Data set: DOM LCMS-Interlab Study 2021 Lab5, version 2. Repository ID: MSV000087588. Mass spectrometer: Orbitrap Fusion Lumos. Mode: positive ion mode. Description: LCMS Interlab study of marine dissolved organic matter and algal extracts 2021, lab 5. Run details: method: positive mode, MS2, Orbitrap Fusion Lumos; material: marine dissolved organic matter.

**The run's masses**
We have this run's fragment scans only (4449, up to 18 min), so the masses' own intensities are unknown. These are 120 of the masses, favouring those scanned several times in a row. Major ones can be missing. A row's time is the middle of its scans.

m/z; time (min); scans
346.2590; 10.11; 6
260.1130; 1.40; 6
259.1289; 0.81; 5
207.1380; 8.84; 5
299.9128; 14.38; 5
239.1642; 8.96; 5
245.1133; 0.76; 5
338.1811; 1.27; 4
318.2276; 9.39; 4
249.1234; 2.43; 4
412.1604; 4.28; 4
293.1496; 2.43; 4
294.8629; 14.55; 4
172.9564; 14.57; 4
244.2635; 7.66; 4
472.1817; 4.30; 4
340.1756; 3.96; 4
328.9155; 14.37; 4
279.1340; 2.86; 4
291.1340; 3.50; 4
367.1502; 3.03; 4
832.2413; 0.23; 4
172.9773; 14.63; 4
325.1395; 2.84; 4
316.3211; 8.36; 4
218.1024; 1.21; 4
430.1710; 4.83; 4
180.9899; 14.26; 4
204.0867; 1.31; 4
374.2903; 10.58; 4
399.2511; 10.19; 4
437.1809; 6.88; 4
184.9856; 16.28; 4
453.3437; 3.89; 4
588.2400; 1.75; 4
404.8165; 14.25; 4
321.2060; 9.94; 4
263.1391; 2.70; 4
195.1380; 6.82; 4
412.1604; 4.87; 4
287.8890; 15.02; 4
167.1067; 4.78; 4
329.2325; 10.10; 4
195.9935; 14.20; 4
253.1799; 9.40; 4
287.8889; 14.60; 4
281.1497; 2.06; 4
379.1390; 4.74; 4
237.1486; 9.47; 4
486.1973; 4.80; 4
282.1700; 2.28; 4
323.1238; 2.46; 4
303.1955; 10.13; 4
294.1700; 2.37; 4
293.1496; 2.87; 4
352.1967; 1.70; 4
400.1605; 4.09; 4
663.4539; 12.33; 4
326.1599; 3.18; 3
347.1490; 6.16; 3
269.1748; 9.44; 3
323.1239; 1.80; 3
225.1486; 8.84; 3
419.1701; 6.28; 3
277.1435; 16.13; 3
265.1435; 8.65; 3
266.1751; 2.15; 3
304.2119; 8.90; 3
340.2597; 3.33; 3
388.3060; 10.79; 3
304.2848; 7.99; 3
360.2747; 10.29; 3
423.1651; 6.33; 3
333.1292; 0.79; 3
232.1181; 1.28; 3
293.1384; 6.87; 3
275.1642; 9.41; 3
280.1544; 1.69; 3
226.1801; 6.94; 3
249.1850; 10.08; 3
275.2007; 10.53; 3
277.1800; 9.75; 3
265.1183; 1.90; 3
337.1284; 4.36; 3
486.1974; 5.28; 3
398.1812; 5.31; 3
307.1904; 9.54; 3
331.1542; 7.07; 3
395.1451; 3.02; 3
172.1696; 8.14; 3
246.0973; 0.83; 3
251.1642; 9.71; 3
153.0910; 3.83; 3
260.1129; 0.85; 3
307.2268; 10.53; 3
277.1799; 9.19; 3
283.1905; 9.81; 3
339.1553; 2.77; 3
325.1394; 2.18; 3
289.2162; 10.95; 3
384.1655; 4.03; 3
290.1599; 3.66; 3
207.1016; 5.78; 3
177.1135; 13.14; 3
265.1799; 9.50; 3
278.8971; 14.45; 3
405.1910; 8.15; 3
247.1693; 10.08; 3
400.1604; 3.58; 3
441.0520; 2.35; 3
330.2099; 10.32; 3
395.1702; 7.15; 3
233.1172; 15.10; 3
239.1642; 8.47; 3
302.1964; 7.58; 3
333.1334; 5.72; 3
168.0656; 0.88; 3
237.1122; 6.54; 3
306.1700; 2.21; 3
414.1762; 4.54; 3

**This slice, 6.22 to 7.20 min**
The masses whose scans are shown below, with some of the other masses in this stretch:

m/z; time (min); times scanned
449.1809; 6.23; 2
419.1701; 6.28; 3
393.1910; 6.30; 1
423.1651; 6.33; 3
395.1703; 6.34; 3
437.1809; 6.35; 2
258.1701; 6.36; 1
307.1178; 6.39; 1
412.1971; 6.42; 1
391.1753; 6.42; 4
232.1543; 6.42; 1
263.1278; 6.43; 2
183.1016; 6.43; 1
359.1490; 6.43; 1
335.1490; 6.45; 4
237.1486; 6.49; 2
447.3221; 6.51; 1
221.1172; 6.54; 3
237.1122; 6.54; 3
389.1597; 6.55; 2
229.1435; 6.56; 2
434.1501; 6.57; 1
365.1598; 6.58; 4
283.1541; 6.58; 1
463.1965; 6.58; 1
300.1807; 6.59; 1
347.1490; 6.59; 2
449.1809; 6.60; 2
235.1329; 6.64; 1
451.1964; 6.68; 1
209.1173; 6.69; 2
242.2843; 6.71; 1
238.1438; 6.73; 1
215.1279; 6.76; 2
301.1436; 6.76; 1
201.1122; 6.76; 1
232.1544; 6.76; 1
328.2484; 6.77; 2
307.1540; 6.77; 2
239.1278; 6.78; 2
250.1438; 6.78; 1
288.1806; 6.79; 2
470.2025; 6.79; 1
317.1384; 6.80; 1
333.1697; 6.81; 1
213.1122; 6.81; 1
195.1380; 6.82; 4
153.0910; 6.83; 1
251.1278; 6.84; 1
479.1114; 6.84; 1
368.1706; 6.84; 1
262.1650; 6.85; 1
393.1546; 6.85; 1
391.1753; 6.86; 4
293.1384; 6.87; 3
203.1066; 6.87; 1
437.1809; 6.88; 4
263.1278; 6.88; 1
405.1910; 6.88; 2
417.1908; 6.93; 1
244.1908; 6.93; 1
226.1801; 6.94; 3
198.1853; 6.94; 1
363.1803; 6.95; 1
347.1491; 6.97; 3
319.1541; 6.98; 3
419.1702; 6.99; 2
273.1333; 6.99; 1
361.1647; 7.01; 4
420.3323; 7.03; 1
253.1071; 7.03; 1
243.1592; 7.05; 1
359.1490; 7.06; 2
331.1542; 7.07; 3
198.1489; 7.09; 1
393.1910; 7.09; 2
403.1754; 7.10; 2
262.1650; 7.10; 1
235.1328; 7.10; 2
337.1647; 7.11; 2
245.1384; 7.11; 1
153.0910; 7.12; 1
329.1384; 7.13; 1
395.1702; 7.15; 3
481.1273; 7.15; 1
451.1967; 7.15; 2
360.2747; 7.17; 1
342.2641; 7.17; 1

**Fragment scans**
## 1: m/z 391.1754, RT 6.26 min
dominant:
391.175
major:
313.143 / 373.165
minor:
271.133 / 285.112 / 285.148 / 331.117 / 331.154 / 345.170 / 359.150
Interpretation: Ion formula C21H27O7+; adduct and structure open. (p = 0.95).
Peaks:
- m/z 391.175 precursor
- m/z 373.165 C21H25O6+ (H2O lost)
- m/z 345.170 C20H25O5+ (CH2O2 lost)
- m/z 331.154 C19H23O5+ (C2H4O2 lost)
- m/z 331.117 C18H19O6+ (C3H8O lost)
- m/z 313.143 C19H21O4+ (C2H6O3 lost)
- m/z 285.148 C18H21O3+
- m/z 285.112 C17H17O4+
- m/z 271.133 C17H19O3+

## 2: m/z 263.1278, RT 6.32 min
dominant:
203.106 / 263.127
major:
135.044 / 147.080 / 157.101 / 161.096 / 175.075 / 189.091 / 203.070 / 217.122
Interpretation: Ion formula C15H19O4+; adduct and structure open. (p = 1.00).
Peaks:
- m/z 263.127 precursor
- m/z 217.122 C14H17O2+ (CH2O2 lost)
- m/z 203.106 C13H15O2+ (C2H4O2 lost)
- m/z 203.070 C12H11O3+ (C3H8O lost)
- m/z 189.091 C12H13O2+ (C3H6O2 lost)
- m/z 175.075 C11H11O2+ (C4H8O2 lost)
- m/z 161.096 C11H13O+
- m/z 157.101 C12H13+
- m/z 147.080 C10H11O+
- m/z 135.044 C8H7O2+

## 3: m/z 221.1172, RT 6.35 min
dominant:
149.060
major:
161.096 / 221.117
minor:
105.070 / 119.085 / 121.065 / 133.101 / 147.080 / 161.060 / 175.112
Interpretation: Ion formula C13H17O3+; adduct and structure open. (p = 1.00).
Peaks:
- m/z 221.117 precursor
- m/z 175.112 C12H15O+ (CH2O2 lost)
- m/z 161.096 C11H13O+ (C2H4O2 lost)
- m/z 161.060 C10H9O2+ (C3H8O lost)
- m/z 149.060 C9H9O2+ (C4H8O lost)
- m/z 147.080 C10H11O+ (C3H6O2 lost)
- m/z 133.101 C10H13+ (C3H4O3 lost)
- m/z 121.065 C8H9O+
- m/z 119.085 C9H11+
- m/z 105.070 C8H9+

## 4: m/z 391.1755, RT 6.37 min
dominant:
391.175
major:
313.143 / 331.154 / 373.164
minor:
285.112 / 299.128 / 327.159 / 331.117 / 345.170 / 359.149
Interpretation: Ion C21H27O7+, likely [M+H]+ of C21H26O7; structure open. (p = 0.86).
Peaks:
- m/z 391.175 precursor
- m/z 373.164 C21H25O6+ (H2O lost)
- m/z 345.170 C20H25O5+ (CH2O2 lost)
- m/z 331.154 C19H23O5+ (C2H4O2 lost)
- m/z 331.117 C18H19O6+ (C3H8O lost)
- m/z 327.159 C20H23O4+ (CH2O2 + H2O lost)
- m/z 313.143 C19H21O4+ (C2H6O3 lost)
- m/z 299.128 C18H19O4+ (C3H8O3 lost)
- m/z 285.112 C17H17O4+

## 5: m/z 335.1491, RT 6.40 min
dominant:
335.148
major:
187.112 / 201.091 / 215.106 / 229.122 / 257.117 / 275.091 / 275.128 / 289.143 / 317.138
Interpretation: Ion formula C18H23O6+; adduct and structure open. (p = 1.00).
Peaks:
- m/z 335.148 precursor
- m/z 317.138 C18H21O5+ (H2O lost)
- m/z 289.143 C17H21O4+ (CH2O2 lost)
- m/z 275.128 C16H19O4+ (C2H4O2 lost)
- m/z 275.091 C15H15O5+ (C3H8O lost)
- m/z 257.117 C16H17O3+ (C2H6O3 lost)
- m/z 229.122 C15H17O2+
- m/z 215.106 C14H15O2+
- m/z 201.091 C13H13O2+
- m/z 187.112 C13H15O+

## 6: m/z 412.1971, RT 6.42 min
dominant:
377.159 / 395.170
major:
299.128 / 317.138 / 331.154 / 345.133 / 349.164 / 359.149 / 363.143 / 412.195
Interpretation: Ion C20H30NO8+, likely [M+NH4]+ of C20H26O8; structure open. (p = 0.95).
Peaks:
- m/z 412.195 precursor
- m/z 395.170 C20H27O8+ (NH3 lost)
- m/z 377.159 C20H25O7+ (H2O + NH3 lost)
- m/z 363.143 C19H23O7+
- m/z 359.149 C20H23O6+ (2 H2O + NH3 lost)
- m/z 349.164 C19H25O6+ (CH5NO2 lost)
- m/z 345.133 C19H21O6+
- m/z 331.154 C19H23O5+
- m/z 317.138 C18H21O5+
- m/z 299.128 C18H19O4+

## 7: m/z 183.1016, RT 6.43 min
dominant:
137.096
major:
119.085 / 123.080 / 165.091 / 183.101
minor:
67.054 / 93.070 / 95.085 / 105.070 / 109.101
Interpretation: Ion formula C10H15O3+; adduct and structure open. (p = 1.00).
Peaks:
- m/z 183.101 precursor
- m/z 165.091 C10H13O2+ (H2O lost)
- m/z 137.096 C9H13O+ (CH2O2 lost)
- m/z 123.080 C8H11O+ (C2H4O2 lost)
- m/z 119.085 C9H11+ (CH2O2 + H2O lost)
- m/z 109.101 C8H13+ (C2H2O3 lost)
- m/z 105.070 C8H9+ (C2H6O3 lost)
- m/z 95.085 C7H11+ (C3H4O3 lost)
- m/z 93.070 C7H9+ (C3H6O3 lost)
- m/z 67.054 C5H7+

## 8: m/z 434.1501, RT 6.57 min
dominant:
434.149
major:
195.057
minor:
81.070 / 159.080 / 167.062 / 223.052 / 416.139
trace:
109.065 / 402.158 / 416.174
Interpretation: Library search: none. No formula scored well. Neutral losses: H2O to 416.139. Low-mass fragments fit 109.065 C7H9O+, 81.070 C6H9+.

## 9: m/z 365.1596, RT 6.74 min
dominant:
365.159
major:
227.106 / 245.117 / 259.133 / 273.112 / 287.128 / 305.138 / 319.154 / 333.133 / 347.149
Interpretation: Ion C19H25O7+, likely [M+H]+ of C19H24O7; structure open. (p = 0.86).
Peaks:
- m/z 365.159 precursor
- m/z 347.149 C19H23O6+ (H2O lost)
- m/z 333.133 C18H21O6+ (CH4O lost)
- m/z 319.154 C18H23O5+ (CH2O2 lost)
- m/z 305.138 C17H21O5+ (C2H4O2 lost)
- m/z 287.128 C17H19O4+ (C2H6O3 lost)
- m/z 273.112 C16H17O4+ (C3H8O3 lost)
- m/z 259.133 C16H19O3+
- m/z 245.117 C15H17O3+
- m/z 227.106 C15H15O2+

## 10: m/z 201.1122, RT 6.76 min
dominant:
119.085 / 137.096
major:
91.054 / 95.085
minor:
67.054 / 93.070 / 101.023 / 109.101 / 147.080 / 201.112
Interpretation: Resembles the [M+H]+ spectrum of Azelaic acid (O=C(O)CCCCCCCC(=O)O, m/z 189.1121); the precursor differs by +C. Formula C10H16O4, [M+H]+. The formula is firmer than the structure.
Peaks:
- m/z 201.112 precursor
- m/z 147.080 C10H11O+ (3 H2O lost)
- m/z 137.096 C9H13O+ (CH2O2 + H2O lost)
- m/z 119.085 C9H11+
- m/z 109.101 C8H13+ (C2H4O4 lost)
- m/z 95.085 C7H11+
- m/z 93.070 C7H9+
- m/z 91.054 C7H7+
- m/z 67.054 C5H7+

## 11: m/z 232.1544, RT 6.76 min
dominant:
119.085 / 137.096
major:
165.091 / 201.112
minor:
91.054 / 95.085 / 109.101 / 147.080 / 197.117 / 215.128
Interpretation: Ion formula C11H22NO4+; adduct and structure open. (p = 1.00).
Peaks:
- m/z 215.128 C11H19O4+ (NH3 lost)
- m/z 201.112 C10H17O4+ (CH5N lost)
- m/z 197.117 C11H17O3+ (H2O + NH3 lost)
- m/z 165.091 C10H13O2+
- m/z 147.080 C10H11O+
- m/z 137.096 C9H13O+
- m/z 119.085 C9H11+
- m/z 109.101 C8H13+
- m/z 95.085 C7H11+
- m/z 91.054 C7H7+

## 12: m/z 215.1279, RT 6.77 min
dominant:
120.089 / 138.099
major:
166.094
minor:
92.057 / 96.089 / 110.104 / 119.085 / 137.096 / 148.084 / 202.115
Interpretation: Ion C11H19O4+, likely [M+H]+ of C11H18O4; structure open. Much of the strong signal is not assigned to this ion.

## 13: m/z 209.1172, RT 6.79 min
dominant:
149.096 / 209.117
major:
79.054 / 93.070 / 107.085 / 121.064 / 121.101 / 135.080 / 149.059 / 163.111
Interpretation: Ion formula C12H17O3+; adduct and structure open. (p = 1.00).
Peaks:
- m/z 209.117 precursor
- m/z 163.111 C11H15O+ (CH2O2 lost)
- m/z 149.096 C10H13O+ (C2H4O2 lost)
- m/z 149.059 C9H9O2+ (C3H8O lost)
- m/z 135.080 C9H11O+ (C3H6O2 lost)
- m/z 121.101 C9H13+ (C3H4O3 lost)
- m/z 121.064 C8H9O+ (C4H8O2 lost)
- m/z 107.085 C8H11+
- m/z 93.070 C7H9+
- m/z 79.054 C6H7+

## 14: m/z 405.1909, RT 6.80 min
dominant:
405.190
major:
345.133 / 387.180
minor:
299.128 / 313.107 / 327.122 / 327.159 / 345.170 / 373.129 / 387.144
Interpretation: Ion C22H29O7+, likely [M+H]+ of C22H28O7; structure open. (p = 0.89).
Peaks:
- m/z 405.190 precursor
- m/z 387.180 C22H27O6+ (H2O lost)
- m/z 345.170 C20H25O5+ (C2H4O2 lost)
- m/z 345.133 C19H21O6+ (C3H8O lost)
- m/z 327.159 C20H23O4+ (C2H6O3 lost)
- m/z 327.122 C19H19O5+
- m/z 299.128 C18H19O4+

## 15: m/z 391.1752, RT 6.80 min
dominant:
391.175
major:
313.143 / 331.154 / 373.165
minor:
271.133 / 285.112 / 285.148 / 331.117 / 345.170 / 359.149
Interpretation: Ion formula C21H27O7+; adduct and structure open. (p = 1.00).
Peaks:
- m/z 391.175 precursor
- m/z 373.165 C21H25O6+ (H2O lost)
- m/z 359.149 C20H23O6+ (CH4O lost)
- m/z 345.170 C20H25O5+ (CH2O2 lost)
- m/z 331.154 C19H23O5+ (C2H4O2 lost)
- m/z 331.117 C18H19O6+ (C3H8O lost)
- m/z 313.143 C19H21O4+ (C2H6O3 lost)
- m/z 285.148 C18H21O3+
- m/z 285.112 C17H17O4+
- m/z 271.133 C17H19O3+

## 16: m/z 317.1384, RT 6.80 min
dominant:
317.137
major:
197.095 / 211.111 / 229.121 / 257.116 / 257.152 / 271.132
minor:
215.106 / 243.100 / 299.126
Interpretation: Ion formula C18H21O5+; adduct and structure open. (p = 1.00).
Peaks:
- m/z 317.137 precursor
- m/z 299.126 C18H19O4+ (H2O lost)
- m/z 271.132 C17H19O3+ (CH2O2 lost)
- m/z 257.116 C16H17O3+ (C2H4O2 lost)
- m/z 243.100 C15H15O3+ (C3H6O2 lost)
- m/z 229.121 C15H17O2+ (C3H4O3 lost)
- m/z 215.106 C14H15O2+
- m/z 211.111 C15H15O+
- m/z 197.095 C14H13O+

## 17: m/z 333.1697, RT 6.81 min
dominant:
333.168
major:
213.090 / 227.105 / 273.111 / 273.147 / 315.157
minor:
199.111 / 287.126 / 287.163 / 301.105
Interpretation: Ion formula C19H25O5+; adduct and structure open. (p = 1.00).
Peaks:
- m/z 333.168 precursor
- m/z 287.163 C18H23O3+ (CH2O2 lost)
- m/z 273.147 C17H21O3+ (C2H4O2 lost)
- m/z 273.111 C16H17O4+ (C3H8O lost)
- m/z 227.105 C15H15O2+
- m/z 213.090 C14H13O2+
- m/z 199.111 C14H15O+

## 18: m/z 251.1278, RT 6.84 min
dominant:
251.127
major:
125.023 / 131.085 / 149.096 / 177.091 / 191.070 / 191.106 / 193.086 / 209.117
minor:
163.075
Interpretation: Ion formula C14H19O4+; adduct and structure open. (p = 0.99).
Peaks:
- m/z 251.127 precursor
- m/z 209.117 C12H17O3+ (C2H2O lost)
- m/z 193.086 C11H13O3+ (C3H6O lost)
- m/z 191.106 C12H15O2+ (C2H4O2 lost)
- m/z 191.070 C11H11O3+ (C3H8O lost)
- m/z 177.091 C11H13O2+ (C3H6O2 lost)
- m/z 163.075 C10H11O2+ (C4H8O2 lost)
- m/z 149.096 C10H13O+
- m/z 131.085 C10H11+
- m/z 125.023 C6H5O3+

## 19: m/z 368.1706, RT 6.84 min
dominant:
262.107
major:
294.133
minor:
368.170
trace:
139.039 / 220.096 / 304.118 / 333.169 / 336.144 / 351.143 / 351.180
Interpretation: Ion formula C18H26NO7+; adduct and structure open. (p = 1.00).
Peaks:
- m/z 368.170 precursor
- m/z 336.144 C17H22NO6+ (CH4O lost)
- m/z 304.118 C16H18NO5+
- m/z 294.133 C15H20NO5+ (C3H6O2 lost)
- m/z 262.107 C14H16NO4+
- m/z 220.096 C12H14NO3+

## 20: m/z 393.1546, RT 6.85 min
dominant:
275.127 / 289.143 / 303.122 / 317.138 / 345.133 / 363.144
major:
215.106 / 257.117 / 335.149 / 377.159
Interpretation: Ion formula C20H25O8+; adduct and structure open. (p = 0.99).
Peaks:
- m/z 363.144 C19H23O7+ (CH2O lost)
- m/z 345.133 C19H21O6+ (CH4O2 lost)
- m/z 335.149 C18H23O6+ (C2H2O2 lost)
- m/z 317.138 C18H21O5+ (C2H4O3 lost)
- m/z 303.122 C17H19O5+ (C3H6O3 lost)
- m/z 289.143 C17H21O4+
- m/z 275.127 C16H19O4+
- m/z 257.117 C16H17O3+
- m/z 215.106 C14H15O2+

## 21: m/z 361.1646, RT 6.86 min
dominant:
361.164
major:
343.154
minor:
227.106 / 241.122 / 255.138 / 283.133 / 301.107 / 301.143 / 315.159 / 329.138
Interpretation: Ion formula C20H25O6+; adduct and structure open. May be an in-source fragment. (p = 1.00).
Peaks:
- m/z 361.164 precursor
- m/z 343.154 C20H23O5+ (H2O lost)
- m/z 329.138 C19H21O5+ (CH4O lost)
- m/z 315.159 C19H23O4+ (CH2O2 lost)
- m/z 301.143 C18H21O4+ (C2H4O2 lost)
- m/z 301.107 C17H17O5+ (C3H8O lost)
- m/z 283.133 C18H19O3+ (C2H6O3 lost)
- m/z 255.138 C17H19O2+
- m/z 241.122 C16H17O2+
- m/z 227.106 C15H15O2+

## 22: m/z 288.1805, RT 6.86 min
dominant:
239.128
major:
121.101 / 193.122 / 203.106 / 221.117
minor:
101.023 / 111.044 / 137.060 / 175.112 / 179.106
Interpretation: Ion formula C14H26NO5+; adduct and structure open. (p = 1.00).
Peaks:
- m/z 239.128 C13H19O4+
- m/z 221.117 C13H17O3+
- m/z 203.106 C13H15O2+
- m/z 193.122 C12H17O2+
- m/z 179.106 C11H15O2+
- m/z 175.112 C12H15O+
- m/z 137.060 C8H9O2+
- m/z 121.101 C9H13+
- m/z 111.044 C6H7O2+
- m/z 101.023 C4H5O3+

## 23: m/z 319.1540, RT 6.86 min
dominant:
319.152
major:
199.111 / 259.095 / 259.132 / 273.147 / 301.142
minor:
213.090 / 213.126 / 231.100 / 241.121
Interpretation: Ion formula C18H23O5+; adduct and structure open. (p = 0.99).
Peaks:
- m/z 319.152 precursor
- m/z 273.147 C17H21O3+ (CH2O2 lost)
- m/z 259.132 C16H19O3+ (C2H4O2 lost)
- m/z 259.095 C15H15O4+ (C3H8O lost)
- m/z 241.121 C16H17O2+ (C2H6O3 lost)
- m/z 231.100 C14H15O3+ (C4H8O2 lost)
- m/z 213.126 C15H17O+
- m/z 213.090 C14H13O2+
- m/z 199.111 C14H15O+

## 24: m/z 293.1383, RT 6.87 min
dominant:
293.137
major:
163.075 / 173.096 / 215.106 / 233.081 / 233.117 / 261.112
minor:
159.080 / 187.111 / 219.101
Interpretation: Ion formula C16H21O5+; adduct and structure open. (p = 1.00).
Peaks:
- m/z 293.137 precursor
- m/z 261.112 C15H17O4+ (CH4O lost)
- m/z 233.117 C14H17O3+ (C2H4O2 lost)
- m/z 233.081 C13H13O4+ (C3H8O lost)
- m/z 219.101 C13H15O3+ (C3H6O2 lost)
- m/z 215.106 C14H15O2+ (C2H6O3 lost)
- m/z 187.111 C13H15O+
- m/z 173.096 C12H13O+
- m/z 163.075 C10H11O2+
- m/z 159.080 C11H11O+

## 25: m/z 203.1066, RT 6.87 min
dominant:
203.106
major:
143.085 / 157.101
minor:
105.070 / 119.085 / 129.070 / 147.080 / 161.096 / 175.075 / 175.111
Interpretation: Ion formula C13H15O2+; adduct and structure open. (p = 1.00).
Peaks:
- m/z 203.106 precursor
- m/z 175.111 C12H15O+ (CO lost)
- m/z 175.075 C11H11O2+ (C2H4 lost)
- m/z 161.096 C11H13O+ (C2H2O lost)
- m/z 157.101 C12H13+ (CH2O2 lost)
- m/z 147.080 C10H11O+ (C3H4O lost)
- m/z 143.085 C11H11+ (C2H4O2 lost)
- m/z 129.070 C10H9+ (C3H6O2 lost)
- m/z 119.085 C9H11+ (C4H4O2 lost)
- m/z 105.070 C8H9+ (C5H6O2 lost)

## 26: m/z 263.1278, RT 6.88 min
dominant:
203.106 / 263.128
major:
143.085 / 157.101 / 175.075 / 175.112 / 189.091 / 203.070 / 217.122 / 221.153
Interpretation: Ion formula C15H19O4+; adduct and structure open. (p = 1.00).
Peaks:
- m/z 263.128 precursor
- m/z 217.122 C14H17O2+ (CH2O2 lost)
- m/z 203.106 C13H15O2+ (C2H4O2 lost)
- m/z 203.070 C12H11O3+ (C3H8O lost)
- m/z 189.091 C12H13O2+ (C3H6O2 lost)
- m/z 175.112 C12H15O+ (C3H4O3 lost)
- m/z 175.075 C11H11O2+ (C4H8O2 lost)
- m/z 157.101 C12H13+
- m/z 143.085 C11H11+

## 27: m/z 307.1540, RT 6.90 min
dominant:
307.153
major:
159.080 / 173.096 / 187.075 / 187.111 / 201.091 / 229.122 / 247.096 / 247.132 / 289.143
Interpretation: Ion formula C17H23O5+; adduct and structure open. (p = 1.00).
Peaks:
- m/z 307.153 precursor
- m/z 289.143 C17H21O4+ (H2O lost)
- m/z 247.132 C15H19O3+ (C2H4O2 lost)
- m/z 247.096 C14H15O4+ (C3H8O lost)
- m/z 229.122 C15H17O2+ (C2H6O3 lost)
- m/z 201.091 C13H13O2+
- m/z 187.111 C13H15O+
- m/z 187.075 C12H11O2+
- m/z 173.096 C12H13O+
- m/z 159.080 C11H11O+

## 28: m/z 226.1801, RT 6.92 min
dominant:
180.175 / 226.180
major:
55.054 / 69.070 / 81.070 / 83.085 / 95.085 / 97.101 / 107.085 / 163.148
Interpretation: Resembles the [M+H-H2O]+ spectrum of FA 13:1;O2 (m/z 227.1642); the precursor differs by +HN -O. Ion formula C13H24NO2+. Likely change: O replaced by NH (such as acid to amide). Treat the relationship as a lead only.
Peaks:
- m/z 226.180 precursor
- m/z 180.175 C12H22N+ (CH2O2 lost)
- m/z 163.148 C12H19+ (CH5NO2 lost)
- m/z 107.085 C8H11+
- m/z 97.101 C7H13+
- m/z 95.085 C7H11+
- m/z 83.085 C6H11+
- m/z 81.070 C6H9+
- m/z 69.070 C5H9+
- m/z 55.054 C4H7+

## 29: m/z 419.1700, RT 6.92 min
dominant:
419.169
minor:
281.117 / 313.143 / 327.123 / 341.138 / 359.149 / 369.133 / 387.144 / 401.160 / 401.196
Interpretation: Ion formula probably C22H27O8+. (p = 0.88).
Peaks:
- m/z 419.169 precursor
- m/z 401.160 C22H25O7+ (H2O lost)
- m/z 387.144 C21H23O7+ (CH4O lost)
- m/z 369.133 C21H21O6+
- m/z 359.149 C20H23O6+ (C2H4O2 lost)
- m/z 341.138 C20H21O5+ (C2H6O3 lost)
- m/z 327.123 C19H19O5+ (C3H8O3 lost)
- m/z 313.143 C19H21O4+
- m/z 281.117 C18H17O3+

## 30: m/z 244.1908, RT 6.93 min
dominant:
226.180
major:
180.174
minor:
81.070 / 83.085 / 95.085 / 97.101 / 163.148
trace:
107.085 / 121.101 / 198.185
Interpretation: Ion C13H26NO3+, likely [M+H]+ of C13H25NO3; structure open. (p = 0.98).
Peaks:
- m/z 226.180 C13H24NO2+ (H2O lost)
- m/z 198.185 C12H24NO+ (CH2O2 lost)
- m/z 180.174 C12H22N+ (CH2O2 + H2O lost)
- m/z 163.148 C12H19+
- m/z 121.101 C9H13+
- m/z 107.085 C8H11+
- m/z 97.101 C7H13+
- m/z 95.085 C7H11+
- m/z 83.085 C6H11+
- m/z 81.070 C6H9+
Possible structures for C13H25NO3 [M+H]+ (probability):
- 13-amino-13-oxotridecanoic acid, NC(=O)CCCCCCCCCCCC(=O)O (in silico), p=0.21
- something else, p=0.79

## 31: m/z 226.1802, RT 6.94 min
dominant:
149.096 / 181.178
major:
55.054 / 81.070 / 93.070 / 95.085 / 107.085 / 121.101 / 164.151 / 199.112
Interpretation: Comes out with scan 30, and the two masses fit one molecule, C13H25NO3, as [M+H]+ there and [M+H-H2O]+ here. That would make the ion C13H24NO2+.
Peaks:
- m/z 149.096 C10H13O+
- m/z 121.101 C9H13+
- m/z 107.085 C8H11+
- m/z 95.085 C7H11+
- m/z 93.070 C7H9+
- m/z 81.070 C6H9+
- m/z 55.054 C4H7+

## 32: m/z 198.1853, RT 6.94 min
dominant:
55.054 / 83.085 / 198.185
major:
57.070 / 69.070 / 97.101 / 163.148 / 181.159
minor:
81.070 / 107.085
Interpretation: Ion formula C12H24NO+; adduct and structure open. (p = 1.00).
Peaks:
- m/z 198.185 precursor
- m/z 181.159 C12H21O+ (NH3 lost)
- m/z 163.148 C12H19+ (H2O + NH3 lost)
- m/z 107.085 C8H11+
- m/z 97.101 C7H13+
- m/z 83.085 C6H11+
- m/z 81.070 C6H9+
- m/z 69.070 C5H9+
- m/z 57.070 C4H9+
- m/z 55.054 C4H7+

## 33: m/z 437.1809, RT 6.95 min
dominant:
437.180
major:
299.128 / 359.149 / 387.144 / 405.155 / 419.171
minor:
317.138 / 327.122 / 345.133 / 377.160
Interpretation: Ion C22H29O9+, likely [M+H]+ of C22H28O9; structure open. (p = 0.87).
Peaks:
- m/z 437.180 precursor
- m/z 405.155 C21H25O8+ (CH4O lost)
- m/z 387.144 C21H23O7+
- m/z 377.160 C20H25O7+ (C2H4O2 lost)
- m/z 359.149 C20H23O6+ (C2H6O3 lost)
- m/z 345.133 C19H21O6+ (C3H8O3 lost)
- m/z 327.122 C19H19O5+
- m/z 317.138 C18H21O5+
- m/z 299.128 C18H19O4+

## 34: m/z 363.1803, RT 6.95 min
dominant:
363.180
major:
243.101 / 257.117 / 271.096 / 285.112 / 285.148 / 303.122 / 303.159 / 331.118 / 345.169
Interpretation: Ion formula C20H27O6+; adduct and structure open. (p = 1.00).
Peaks:
- m/z 363.180 precursor
- m/z 345.169 C20H25O5+ (H2O lost)
- m/z 303.159 C18H23O4+ (C2H4O2 lost)
- m/z 303.122 C17H19O5+ (C3H8O lost)
- m/z 285.148 C18H21O3+ (C2H6O3 lost)
- m/z 285.112 C17H17O4+
- m/z 257.117 C16H17O3+
- m/z 243.101 C15H15O3+

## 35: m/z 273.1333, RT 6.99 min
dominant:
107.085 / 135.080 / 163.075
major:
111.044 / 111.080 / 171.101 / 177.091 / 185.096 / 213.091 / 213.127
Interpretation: Ion C13H21O6+, likely [M+H]+ of C13H20O6; structure open. (p = 0.97).
Peaks:
- m/z 177.091 C11H13O2+
- m/z 171.101 C9H15O3+
- m/z 163.075 C10H11O2+
- m/z 135.080 C9H11O+
- m/z 111.080 C7H11O+
- m/z 111.044 C6H7O2+
- m/z 107.085 C8H11+

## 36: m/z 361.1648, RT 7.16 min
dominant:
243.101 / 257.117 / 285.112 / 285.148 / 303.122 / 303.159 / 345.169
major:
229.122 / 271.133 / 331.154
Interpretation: Ion formula C20H25O6+; adduct and structure open. (p = 1.00).
Peaks:
- m/z 331.154 C19H23O5+ (CH2O lost)
- m/z 303.159 C18H23O4+ (C2H2O2 lost)
- m/z 303.122 C17H19O5+ (C3H6O lost)
- m/z 285.148 C18H21O3+ (C2H4O3 lost)
- m/z 285.112 C17H17O4+ (C3H8O2 lost)
- m/z 271.133 C17H19O3+ (C3H6O3 lost)
- m/z 257.117 C16H17O3+
- m/z 243.101 C15H15O3+
- m/z 229.122 C15H17O2+

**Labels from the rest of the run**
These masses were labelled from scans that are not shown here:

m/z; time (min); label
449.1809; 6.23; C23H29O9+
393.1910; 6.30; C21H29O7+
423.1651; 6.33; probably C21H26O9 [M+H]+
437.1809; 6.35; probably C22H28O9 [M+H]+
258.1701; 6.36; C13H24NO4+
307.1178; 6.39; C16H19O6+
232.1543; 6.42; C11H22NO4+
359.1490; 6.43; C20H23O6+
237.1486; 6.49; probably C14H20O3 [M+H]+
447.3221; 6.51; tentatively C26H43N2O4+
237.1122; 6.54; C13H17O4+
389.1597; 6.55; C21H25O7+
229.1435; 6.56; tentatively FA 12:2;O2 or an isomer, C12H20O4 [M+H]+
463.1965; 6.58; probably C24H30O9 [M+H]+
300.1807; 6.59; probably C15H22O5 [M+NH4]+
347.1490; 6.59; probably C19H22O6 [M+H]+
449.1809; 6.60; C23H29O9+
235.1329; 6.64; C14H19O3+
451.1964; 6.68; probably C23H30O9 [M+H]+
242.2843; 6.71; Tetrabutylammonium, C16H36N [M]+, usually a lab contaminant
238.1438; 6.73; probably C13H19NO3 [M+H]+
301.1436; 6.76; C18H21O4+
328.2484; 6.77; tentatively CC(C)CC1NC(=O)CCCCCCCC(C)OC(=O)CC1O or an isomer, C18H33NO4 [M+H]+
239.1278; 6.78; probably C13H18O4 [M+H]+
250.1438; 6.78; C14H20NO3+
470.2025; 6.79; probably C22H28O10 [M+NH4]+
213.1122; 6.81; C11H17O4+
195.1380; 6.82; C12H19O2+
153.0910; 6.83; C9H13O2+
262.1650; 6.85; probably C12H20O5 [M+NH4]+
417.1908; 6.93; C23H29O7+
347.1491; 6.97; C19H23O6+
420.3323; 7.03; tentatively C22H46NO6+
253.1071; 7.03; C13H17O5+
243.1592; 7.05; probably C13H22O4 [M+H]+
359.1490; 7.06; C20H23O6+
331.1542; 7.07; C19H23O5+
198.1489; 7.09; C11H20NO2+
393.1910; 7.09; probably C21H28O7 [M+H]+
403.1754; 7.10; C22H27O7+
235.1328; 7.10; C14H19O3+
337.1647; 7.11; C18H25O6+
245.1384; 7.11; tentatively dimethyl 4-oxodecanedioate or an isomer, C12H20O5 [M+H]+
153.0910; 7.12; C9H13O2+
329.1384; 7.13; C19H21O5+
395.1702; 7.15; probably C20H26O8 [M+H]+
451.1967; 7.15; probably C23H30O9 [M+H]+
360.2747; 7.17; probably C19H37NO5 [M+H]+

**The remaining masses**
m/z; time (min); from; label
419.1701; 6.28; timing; probably [M+H-H2O]+ of the molecule that gives 437.1809 (C22H28O9)
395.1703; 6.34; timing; probably [M+H]+ of the molecule that gives 412.1971 (C20H26O8)
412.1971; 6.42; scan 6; probably C20H26O8 [M+NH4]+
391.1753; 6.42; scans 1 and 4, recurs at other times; probably C21H26O7 [M+H]+ (perhaps background, or a peak's tail)
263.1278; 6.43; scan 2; C15H19O4+
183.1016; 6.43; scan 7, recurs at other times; C10H15O3+ (perhaps background, or a peak's tail)
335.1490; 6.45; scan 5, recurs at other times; C18H23O6+ (perhaps background, or a peak's tail)
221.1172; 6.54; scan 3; C13H17O3+
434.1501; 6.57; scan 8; no label
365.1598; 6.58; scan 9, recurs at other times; probably C19H24O7 [M+H]+ (perhaps background, or a peak's tail)
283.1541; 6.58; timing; probably [M+H]+ of the molecule that gives 300.1807 (C15H22O5)
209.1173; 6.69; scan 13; C12H17O3+
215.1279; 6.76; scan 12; probably C11H18O4 [M+H]+ (the spectrum may be mixed)
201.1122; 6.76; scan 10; probably C10H16O4 [M+H]+
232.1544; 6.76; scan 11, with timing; probably [M+NH4]+ of the molecule that gives 215.1279 (C11H18O4)
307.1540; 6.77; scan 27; C17H23O5+
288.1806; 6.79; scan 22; C14H26NO5+
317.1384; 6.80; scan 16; C18H21O5+
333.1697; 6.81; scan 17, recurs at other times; C19H25O5+ (perhaps background, or a peak's tail)
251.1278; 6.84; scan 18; C14H19O4+
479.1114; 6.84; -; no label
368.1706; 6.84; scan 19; C18H26NO7+
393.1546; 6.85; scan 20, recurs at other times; C20H25O8+ (perhaps background, or a peak's tail)
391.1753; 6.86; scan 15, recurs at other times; C21H27O7+ (perhaps background, or a peak's tail)
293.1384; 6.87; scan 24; C16H21O5+
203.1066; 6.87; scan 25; C13H15O2+
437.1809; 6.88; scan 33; probably C22H28O9 [M+H]+
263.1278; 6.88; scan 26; C15H19O4+
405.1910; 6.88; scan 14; probably C22H28O7 [M+H]+
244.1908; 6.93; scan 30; probably C13H25NO3 [M+H]+
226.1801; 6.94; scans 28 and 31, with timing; probably [M+H-H2O]+ of the molecule that gives 244.1908 (C13H25NO3)
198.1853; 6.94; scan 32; C12H24NO+
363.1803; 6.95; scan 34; C20H27O6+
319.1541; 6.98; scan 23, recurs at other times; C18H23O5+ (perhaps background, or a peak's tail)
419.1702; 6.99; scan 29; tentatively C22H27O8+
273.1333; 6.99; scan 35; probably C13H20O6 [M+H]+
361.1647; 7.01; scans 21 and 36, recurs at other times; C20H25O6+ (perhaps background, or a peak's tail)
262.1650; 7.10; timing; probably [M+NH4]+ of the molecule that gives 245.1384 (tentatively dimethyl 4-oxodecanedioate or an isomer)
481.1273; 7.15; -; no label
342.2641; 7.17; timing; probably [M+H-H2O]+ of the molecule that gives 360.2747 (C19H37NO5)

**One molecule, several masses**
- At 6.35 min, 2 masses probably come from one molecule, C22H28O9: 437.1809 [M+H]+ and 419.1701 [M+H-H2O]+.
- At 6.42 min, 2 masses probably come from one molecule, C20H26O8: 412.1971 [M+NH4]+ and 395.1703 [M+H]+.
- At 6.59 min, 2 masses probably come from one molecule, C15H22O5: 300.1807 [M+NH4]+ and 283.1541 [M+H]+.
- At 6.76 min, 2 masses probably come from one molecule, C11H18O4: 215.1279 [M+H]+ and 232.1544 [M+NH4]+.
- At 6.93 min, 2 masses probably come from one molecule, C13H25NO3: 244.1908 [M+H]+ and 226.1801 [M+H-H2O]+.
- At 7.11 min, 2 masses probably come from one molecule, tentatively dimethyl 4-oxodecanedioate or an isomer (C12H20O5): 245.1384 [M+H]+ and 262.1650 [M+NH4]+.
- At 7.17 min, 2 masses probably come from one molecule, C19H37NO5: 360.2747 [M+H]+ and 342.2641 [M+H-H2O]+.